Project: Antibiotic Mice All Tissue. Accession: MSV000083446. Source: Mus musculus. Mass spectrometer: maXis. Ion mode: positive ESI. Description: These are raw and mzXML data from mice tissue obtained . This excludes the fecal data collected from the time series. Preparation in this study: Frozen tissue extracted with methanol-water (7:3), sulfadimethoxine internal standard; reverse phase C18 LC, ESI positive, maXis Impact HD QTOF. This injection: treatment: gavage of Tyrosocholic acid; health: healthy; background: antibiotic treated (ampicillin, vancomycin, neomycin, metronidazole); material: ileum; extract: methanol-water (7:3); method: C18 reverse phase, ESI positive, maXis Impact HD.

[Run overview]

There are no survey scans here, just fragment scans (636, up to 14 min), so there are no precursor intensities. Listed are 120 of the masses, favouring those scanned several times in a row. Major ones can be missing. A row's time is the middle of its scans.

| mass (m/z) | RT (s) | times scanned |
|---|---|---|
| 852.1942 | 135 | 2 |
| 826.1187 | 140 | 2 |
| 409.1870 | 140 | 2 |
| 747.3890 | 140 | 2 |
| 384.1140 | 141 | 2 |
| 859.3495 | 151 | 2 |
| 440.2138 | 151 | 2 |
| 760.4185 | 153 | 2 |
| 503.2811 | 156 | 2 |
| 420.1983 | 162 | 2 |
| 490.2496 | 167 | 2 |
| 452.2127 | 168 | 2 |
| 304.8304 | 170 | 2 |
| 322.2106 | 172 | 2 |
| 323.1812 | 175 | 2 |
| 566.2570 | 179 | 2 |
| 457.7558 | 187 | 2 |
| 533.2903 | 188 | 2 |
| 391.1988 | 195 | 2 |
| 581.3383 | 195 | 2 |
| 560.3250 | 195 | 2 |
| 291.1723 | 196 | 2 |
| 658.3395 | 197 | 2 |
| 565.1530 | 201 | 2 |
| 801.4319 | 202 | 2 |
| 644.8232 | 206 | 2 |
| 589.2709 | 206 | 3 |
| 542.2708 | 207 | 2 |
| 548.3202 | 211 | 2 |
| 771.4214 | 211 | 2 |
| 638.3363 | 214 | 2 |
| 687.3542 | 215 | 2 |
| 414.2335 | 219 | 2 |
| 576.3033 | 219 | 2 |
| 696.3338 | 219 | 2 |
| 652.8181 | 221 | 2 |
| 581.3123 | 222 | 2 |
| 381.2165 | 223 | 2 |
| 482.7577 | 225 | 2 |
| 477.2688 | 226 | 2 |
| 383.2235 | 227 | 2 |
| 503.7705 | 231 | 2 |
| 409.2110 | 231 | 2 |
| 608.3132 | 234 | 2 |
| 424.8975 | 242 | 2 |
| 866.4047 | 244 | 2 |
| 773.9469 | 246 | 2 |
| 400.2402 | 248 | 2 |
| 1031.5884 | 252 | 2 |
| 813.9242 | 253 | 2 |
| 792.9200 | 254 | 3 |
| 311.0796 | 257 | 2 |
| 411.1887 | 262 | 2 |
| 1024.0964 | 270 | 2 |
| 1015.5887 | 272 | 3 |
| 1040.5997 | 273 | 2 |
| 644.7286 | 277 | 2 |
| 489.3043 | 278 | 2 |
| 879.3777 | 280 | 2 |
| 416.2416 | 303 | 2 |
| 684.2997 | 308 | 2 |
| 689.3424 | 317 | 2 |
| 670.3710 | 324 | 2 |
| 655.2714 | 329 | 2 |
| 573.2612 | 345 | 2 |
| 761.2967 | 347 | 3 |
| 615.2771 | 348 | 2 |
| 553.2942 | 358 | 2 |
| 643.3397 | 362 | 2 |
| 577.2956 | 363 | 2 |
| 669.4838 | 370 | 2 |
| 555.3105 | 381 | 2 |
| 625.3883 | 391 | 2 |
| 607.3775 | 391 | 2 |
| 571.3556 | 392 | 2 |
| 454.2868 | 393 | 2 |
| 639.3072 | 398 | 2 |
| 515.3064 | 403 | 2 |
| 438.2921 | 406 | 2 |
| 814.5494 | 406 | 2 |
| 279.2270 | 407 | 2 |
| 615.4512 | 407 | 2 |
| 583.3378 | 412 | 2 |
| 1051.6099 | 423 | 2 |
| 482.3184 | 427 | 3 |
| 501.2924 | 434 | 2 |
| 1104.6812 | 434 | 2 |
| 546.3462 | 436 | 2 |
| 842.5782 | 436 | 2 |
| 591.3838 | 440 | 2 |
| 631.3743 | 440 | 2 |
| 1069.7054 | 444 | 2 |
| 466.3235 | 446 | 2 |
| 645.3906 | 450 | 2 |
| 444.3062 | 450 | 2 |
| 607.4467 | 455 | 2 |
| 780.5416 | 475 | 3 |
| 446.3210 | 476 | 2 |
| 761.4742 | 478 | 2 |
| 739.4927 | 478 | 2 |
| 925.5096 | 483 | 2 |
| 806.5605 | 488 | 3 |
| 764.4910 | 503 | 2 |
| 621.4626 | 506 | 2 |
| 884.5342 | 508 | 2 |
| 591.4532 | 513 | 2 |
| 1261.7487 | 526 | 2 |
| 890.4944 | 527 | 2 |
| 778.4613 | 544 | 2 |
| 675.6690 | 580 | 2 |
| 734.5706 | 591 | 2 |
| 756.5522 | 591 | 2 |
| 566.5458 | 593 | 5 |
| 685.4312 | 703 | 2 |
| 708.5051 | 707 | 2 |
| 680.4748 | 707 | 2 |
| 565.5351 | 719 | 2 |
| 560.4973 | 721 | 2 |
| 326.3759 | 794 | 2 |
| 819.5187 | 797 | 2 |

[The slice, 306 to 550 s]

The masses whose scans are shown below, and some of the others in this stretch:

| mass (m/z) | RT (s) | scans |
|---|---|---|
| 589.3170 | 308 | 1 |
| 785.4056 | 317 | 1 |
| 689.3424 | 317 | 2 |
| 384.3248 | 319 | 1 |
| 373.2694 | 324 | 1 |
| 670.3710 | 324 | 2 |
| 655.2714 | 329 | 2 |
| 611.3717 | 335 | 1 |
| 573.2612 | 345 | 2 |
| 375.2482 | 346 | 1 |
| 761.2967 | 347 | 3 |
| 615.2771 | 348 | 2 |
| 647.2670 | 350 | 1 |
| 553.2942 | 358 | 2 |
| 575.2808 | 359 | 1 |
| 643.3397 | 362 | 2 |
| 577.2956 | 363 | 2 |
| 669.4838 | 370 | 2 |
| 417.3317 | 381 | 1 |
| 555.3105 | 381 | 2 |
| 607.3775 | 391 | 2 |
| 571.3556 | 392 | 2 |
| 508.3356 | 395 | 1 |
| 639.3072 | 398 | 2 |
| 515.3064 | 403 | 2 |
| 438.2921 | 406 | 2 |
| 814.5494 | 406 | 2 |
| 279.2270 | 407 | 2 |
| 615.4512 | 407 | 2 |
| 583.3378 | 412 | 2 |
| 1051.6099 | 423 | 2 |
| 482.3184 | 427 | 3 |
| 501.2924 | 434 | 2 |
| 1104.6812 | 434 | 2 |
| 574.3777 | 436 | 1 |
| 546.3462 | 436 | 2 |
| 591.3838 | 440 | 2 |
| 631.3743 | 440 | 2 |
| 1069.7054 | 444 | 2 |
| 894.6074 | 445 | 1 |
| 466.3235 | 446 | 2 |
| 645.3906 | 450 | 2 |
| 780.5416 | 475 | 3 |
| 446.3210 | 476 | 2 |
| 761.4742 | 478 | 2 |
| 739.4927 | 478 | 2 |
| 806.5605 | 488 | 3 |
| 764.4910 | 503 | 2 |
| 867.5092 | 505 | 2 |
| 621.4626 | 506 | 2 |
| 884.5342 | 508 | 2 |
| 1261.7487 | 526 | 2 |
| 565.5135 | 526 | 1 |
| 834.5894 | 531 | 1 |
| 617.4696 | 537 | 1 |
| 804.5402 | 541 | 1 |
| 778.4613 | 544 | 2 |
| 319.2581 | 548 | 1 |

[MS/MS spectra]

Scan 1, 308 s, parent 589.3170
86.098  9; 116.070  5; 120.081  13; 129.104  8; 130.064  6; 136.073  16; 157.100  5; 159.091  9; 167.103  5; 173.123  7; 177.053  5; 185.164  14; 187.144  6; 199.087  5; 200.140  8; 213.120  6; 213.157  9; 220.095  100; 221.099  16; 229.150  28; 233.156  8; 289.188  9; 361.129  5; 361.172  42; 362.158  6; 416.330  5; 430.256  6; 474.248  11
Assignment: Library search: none. No confident formula. Small ions: 116.070 C5H10NO2+.

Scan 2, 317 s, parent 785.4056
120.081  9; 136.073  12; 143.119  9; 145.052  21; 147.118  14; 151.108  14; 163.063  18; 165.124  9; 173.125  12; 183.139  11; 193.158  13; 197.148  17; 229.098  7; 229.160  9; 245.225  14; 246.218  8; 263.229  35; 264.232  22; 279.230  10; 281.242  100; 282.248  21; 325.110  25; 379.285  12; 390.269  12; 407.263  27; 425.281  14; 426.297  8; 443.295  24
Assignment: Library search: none. No confident formula. Small ions: 147.118 C11H15+, 143.119 C7H15N2O+.

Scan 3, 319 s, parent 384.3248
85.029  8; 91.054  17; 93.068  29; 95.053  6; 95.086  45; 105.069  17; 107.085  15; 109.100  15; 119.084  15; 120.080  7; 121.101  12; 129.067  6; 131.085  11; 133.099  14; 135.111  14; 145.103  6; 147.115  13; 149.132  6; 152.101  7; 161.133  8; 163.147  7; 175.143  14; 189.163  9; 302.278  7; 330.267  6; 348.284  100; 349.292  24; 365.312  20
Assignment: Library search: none. No confident formula. Small ions: 161.133 C12H17+, 149.132 C11H17+, 121.101 C9H13+, 107.085 C8H11+, 105.069 C8H9+, 95.086 C7H11+, 91.054 C7H7+, 85.029 C4H5O2+.

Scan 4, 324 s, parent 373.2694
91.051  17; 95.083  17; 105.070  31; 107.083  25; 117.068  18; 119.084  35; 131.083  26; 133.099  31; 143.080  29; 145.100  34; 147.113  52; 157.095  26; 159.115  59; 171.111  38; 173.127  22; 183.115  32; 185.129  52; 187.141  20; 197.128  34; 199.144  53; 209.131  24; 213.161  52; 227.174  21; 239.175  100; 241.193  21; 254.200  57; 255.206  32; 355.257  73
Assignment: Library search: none. No confident formula. Losses from the precursor: H2O to 355.257. Small ions: 105.070 C8H9+.

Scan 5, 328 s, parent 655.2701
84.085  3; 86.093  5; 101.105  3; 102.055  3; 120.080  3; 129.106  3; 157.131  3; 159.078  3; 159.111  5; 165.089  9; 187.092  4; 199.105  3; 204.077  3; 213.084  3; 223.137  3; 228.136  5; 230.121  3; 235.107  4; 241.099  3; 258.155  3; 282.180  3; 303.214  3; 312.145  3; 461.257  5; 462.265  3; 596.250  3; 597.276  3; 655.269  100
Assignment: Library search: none. No confident formula. Small ions: 102.055 C4H8NO2+.

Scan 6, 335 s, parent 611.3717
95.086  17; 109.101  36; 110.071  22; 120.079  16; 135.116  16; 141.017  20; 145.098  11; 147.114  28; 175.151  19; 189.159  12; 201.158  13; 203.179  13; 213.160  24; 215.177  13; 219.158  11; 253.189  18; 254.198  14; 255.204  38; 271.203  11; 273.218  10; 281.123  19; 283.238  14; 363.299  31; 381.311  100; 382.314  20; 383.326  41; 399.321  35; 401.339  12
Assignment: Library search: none. No confident formula. Small ions: 135.116 C10H15+, 109.101 C8H13+, 95.086 C7H11+.

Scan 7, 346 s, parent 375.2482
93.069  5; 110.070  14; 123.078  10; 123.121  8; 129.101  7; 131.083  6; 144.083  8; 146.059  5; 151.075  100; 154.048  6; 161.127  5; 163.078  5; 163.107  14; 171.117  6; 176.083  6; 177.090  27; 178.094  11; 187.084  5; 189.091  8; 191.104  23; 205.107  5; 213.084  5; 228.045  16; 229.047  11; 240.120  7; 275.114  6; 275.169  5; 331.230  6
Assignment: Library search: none. No confident formula. Small ions: 171.117 C13H15+, 163.107 C6H15N2O3+.

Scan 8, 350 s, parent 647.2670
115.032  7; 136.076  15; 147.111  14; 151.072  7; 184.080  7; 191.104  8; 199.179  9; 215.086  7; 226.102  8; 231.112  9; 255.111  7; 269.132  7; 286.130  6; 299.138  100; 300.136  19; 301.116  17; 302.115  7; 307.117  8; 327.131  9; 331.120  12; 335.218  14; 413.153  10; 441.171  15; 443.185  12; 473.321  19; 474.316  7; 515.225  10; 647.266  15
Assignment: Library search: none. No confident formula. Losses from the precursor: C5H8O4 to 515.225. Small ions: 136.076 C8H10NO+.

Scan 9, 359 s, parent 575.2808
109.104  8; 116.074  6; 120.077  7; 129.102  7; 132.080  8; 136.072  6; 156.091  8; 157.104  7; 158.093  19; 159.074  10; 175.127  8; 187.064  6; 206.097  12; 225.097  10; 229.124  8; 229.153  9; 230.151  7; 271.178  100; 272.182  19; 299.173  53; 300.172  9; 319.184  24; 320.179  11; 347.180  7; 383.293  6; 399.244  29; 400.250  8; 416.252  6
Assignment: Ion formula probably C27H39N6O8+. This spectrum alone may not be enough to confirm it. Confidence 0.67.
Structure candidates for C27H38N6O8 [M+H]+, most likely first:
  NC(=O)CCC(NC(=O)C1CCCN1C(=O)C1CCCN1C(=O)C(N)Cc1ccccc1)C(=O)NC(CO)C(=O)O, p=0.25
  not listed, p=0.75
Peak assignments:
  229.153 C11H21N2O3+
  206.097 C15H12N+
  158.093 C6H12N3O2+
  136.072 C3H10N3O3+
  132.080 C9H10N+
  129.102 C6H13N2O+

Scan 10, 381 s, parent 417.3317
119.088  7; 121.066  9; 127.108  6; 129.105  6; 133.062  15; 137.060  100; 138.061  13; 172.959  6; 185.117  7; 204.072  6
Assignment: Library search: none. Candidate ion formulas, none certain: C22H45N2O5+, score 0.11.

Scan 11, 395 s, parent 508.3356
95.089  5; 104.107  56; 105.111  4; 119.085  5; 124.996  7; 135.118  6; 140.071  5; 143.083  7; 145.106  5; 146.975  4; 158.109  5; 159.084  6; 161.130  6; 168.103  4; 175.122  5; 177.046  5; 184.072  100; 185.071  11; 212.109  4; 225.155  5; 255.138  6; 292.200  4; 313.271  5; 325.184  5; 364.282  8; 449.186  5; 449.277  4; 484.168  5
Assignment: Likely the lipid LPC 17:1 (C25H50NO7P, [M+H]+). Confidence 0.76.
Peak assignments:
  313.271 C19H37O3+ (C6H14NO4P lost)
  255.138 C17H19O2+
  184.072 C5H15NO4P+
  140.071 C7H10NO2+
  119.085 C9H11+
  104.107 C5H14NO+

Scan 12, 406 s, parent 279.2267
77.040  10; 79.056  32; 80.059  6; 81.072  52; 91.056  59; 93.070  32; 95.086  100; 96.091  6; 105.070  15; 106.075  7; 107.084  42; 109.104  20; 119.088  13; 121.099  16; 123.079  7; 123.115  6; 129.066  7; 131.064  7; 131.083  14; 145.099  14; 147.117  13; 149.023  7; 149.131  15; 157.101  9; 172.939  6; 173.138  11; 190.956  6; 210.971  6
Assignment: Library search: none. No confident formula.

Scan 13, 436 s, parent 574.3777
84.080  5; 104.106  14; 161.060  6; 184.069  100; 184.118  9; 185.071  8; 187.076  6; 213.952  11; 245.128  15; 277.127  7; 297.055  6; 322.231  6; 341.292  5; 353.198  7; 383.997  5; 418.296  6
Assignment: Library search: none. No confident formula. Small ions: 104.106 C5H14NO+, 84.080 C5H10N+.

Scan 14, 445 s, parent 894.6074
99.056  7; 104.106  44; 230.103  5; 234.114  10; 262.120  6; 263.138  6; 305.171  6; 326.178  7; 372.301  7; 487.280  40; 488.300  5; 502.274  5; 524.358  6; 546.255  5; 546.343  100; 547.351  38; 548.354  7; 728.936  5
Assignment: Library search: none. No confident formula. Small ions: 104.106 C5H14NO+, 99.056 C4H7N2O+.

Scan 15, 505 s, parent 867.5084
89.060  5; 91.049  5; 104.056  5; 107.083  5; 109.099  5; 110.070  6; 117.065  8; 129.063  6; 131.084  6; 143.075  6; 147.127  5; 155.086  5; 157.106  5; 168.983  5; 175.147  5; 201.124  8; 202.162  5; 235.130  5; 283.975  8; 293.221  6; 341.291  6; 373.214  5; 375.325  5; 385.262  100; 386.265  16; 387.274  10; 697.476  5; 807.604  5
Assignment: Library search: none. No confident formula. Small ions: 117.065 C4H9N2O2+, 89.060 C4H9O2+.

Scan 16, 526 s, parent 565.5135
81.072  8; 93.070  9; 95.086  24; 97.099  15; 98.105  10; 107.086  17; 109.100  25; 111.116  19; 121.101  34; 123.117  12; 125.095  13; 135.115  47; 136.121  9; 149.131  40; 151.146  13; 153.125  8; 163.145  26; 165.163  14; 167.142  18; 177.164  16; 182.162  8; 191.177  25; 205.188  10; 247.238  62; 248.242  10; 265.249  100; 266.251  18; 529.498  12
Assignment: Ion formula C36H69O4+; adduct and structure open. Much of the strong signal is not assigned to this ion.

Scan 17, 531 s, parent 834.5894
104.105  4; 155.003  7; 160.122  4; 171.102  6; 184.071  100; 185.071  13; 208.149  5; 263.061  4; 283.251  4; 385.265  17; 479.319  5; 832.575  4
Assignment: Ion formula probably C48H83NO8P+. The selected precursor is its M+2 isotope peak.

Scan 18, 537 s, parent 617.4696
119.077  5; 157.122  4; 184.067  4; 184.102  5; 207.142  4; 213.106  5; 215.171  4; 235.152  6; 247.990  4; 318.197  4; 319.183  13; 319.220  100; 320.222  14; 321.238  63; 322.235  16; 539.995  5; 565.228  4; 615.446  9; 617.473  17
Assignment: Ion formula probably C36H66NaO6+. A better scan would help confirm this. Much of the strong signal is not assigned to this ion.

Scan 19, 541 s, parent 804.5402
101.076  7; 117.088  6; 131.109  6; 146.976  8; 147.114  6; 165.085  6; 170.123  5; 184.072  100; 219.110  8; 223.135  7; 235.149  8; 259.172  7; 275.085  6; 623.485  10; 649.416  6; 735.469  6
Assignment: Ion formula probably C42H79NO11P+. Confidence 0.56.
Peak assignments:
  623.485 C37H67O7+ (C5H12NO4P lost)
  235.149 C18H19+
  184.072 C5H15NO4P+

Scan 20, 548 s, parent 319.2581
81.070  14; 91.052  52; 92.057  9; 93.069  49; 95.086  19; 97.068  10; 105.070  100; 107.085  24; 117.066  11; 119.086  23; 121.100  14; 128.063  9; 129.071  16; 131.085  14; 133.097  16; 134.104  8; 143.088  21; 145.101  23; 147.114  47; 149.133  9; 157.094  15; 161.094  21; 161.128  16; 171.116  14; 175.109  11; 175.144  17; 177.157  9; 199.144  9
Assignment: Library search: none. No confident formula. Small ions: 119.086 C9H11+, 107.085 C8H11+, 105.070 C8H9+, 95.086 C7H11+, 93.069 C7H9+, 81.070 C6H9+.

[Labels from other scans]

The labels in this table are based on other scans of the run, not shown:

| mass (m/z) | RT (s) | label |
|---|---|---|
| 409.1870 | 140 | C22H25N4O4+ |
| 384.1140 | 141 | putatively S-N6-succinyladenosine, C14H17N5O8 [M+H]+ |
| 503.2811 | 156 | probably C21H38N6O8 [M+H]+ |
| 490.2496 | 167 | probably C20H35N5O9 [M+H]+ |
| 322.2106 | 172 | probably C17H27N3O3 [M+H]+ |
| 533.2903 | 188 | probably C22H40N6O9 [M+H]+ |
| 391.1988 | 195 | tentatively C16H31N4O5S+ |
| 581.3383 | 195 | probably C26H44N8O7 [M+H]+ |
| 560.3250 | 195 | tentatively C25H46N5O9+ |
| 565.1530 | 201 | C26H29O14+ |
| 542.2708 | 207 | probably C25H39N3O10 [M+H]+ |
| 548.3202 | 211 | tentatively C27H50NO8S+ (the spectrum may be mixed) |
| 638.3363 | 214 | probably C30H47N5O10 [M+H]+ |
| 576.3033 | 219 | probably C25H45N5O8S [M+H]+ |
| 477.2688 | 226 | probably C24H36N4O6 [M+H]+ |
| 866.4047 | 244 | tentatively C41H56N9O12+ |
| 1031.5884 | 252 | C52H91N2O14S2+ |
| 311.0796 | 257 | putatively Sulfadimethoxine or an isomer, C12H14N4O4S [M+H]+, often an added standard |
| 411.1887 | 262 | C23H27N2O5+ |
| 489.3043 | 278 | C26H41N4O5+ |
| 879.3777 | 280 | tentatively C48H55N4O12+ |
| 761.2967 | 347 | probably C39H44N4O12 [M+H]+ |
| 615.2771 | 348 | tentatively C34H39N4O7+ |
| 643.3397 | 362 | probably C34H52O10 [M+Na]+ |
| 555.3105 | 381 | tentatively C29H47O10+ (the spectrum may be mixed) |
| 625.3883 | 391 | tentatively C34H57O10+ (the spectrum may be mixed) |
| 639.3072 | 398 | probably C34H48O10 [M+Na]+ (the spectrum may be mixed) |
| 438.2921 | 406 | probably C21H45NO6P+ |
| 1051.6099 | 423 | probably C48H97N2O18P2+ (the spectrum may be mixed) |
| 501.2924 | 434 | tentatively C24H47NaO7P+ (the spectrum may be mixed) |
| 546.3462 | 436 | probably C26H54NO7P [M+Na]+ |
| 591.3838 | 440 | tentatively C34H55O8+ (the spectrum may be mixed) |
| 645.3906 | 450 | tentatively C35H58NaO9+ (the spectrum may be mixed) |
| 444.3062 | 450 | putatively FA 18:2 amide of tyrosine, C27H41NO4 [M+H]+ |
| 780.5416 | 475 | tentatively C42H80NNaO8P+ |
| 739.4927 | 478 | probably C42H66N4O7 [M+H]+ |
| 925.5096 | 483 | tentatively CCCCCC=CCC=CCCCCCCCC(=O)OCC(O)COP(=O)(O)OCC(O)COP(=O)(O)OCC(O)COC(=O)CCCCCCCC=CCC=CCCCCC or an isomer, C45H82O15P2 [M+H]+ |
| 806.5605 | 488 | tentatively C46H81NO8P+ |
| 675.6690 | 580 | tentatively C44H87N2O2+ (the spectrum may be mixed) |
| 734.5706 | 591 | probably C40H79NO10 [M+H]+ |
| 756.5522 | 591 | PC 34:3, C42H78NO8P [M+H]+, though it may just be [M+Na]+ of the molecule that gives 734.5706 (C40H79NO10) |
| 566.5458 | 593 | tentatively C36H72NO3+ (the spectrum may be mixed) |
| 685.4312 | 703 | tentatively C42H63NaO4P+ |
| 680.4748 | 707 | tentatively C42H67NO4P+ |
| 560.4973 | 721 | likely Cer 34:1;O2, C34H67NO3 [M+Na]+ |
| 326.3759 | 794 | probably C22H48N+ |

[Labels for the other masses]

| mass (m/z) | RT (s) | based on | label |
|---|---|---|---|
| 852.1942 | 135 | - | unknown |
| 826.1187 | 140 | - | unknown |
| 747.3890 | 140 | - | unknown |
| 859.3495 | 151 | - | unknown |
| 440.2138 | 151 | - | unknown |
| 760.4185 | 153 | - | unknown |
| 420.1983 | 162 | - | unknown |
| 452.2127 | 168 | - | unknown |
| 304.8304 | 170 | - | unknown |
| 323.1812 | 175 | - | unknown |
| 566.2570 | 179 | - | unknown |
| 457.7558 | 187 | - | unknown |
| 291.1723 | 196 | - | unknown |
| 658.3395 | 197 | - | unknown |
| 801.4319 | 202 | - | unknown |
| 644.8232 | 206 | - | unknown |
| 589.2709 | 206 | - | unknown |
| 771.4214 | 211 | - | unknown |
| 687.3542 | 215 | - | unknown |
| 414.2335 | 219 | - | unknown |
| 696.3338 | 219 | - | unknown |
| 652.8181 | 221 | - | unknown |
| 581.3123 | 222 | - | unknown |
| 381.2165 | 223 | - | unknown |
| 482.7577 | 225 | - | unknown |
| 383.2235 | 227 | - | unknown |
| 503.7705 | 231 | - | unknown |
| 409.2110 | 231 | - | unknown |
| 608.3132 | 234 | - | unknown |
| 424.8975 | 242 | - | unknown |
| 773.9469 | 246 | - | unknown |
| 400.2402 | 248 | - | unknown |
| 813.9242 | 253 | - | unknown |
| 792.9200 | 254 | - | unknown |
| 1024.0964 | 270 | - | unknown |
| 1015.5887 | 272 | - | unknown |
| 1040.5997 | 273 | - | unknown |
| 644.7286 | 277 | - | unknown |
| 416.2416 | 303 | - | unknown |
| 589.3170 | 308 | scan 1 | unknown |
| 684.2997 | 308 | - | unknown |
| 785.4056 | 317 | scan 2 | unknown |
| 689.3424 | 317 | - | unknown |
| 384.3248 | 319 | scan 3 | unknown |
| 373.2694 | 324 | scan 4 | unknown |
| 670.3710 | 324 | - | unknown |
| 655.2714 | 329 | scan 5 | unknown |
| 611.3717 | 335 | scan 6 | unknown |
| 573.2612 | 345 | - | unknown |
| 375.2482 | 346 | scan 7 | unknown |
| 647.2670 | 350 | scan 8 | unknown |
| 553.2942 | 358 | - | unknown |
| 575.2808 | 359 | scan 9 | tentatively C27H39N6O8+ |
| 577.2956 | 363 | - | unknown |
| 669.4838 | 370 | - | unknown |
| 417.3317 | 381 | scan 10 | unknown |
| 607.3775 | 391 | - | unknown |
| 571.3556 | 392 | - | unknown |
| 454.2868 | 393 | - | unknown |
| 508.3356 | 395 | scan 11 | likely LPC 17:1, C25H50NO7P [M+H]+ |
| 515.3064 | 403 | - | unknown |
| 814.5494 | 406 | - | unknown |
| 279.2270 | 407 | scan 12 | unknown |
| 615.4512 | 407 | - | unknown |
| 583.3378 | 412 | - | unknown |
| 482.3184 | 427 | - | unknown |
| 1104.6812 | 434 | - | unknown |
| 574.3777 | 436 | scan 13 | unknown |
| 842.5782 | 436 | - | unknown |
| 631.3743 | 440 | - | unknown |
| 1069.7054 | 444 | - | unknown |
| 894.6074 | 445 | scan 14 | unknown |
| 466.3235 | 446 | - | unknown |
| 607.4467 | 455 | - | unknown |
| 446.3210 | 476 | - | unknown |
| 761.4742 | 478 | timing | probably [M+Na]+ of the molecule that gives 739.4927 (C42H66N4O7) |
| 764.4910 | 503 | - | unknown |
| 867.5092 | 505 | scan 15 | unknown |
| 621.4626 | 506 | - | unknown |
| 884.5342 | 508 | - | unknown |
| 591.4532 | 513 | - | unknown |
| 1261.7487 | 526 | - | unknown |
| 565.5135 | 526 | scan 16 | probably C36H69O4+ (the spectrum may be mixed) |
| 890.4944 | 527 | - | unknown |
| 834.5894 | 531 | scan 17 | perhaps an isotope peak of C48H83NO8P+ |
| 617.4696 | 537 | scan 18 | tentatively C36H66NaO6+ (the spectrum may be mixed) |
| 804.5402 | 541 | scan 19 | tentatively C42H79NO11P+ |
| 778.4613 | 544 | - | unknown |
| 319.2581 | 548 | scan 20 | unknown |
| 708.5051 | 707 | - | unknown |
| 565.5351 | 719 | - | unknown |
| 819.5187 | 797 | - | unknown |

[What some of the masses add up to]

- At 478 s, 2 masses probably come from one molecule, C42H66N4O7: 739.4927 [M+H]+ and 761.4742 [M+Na]+.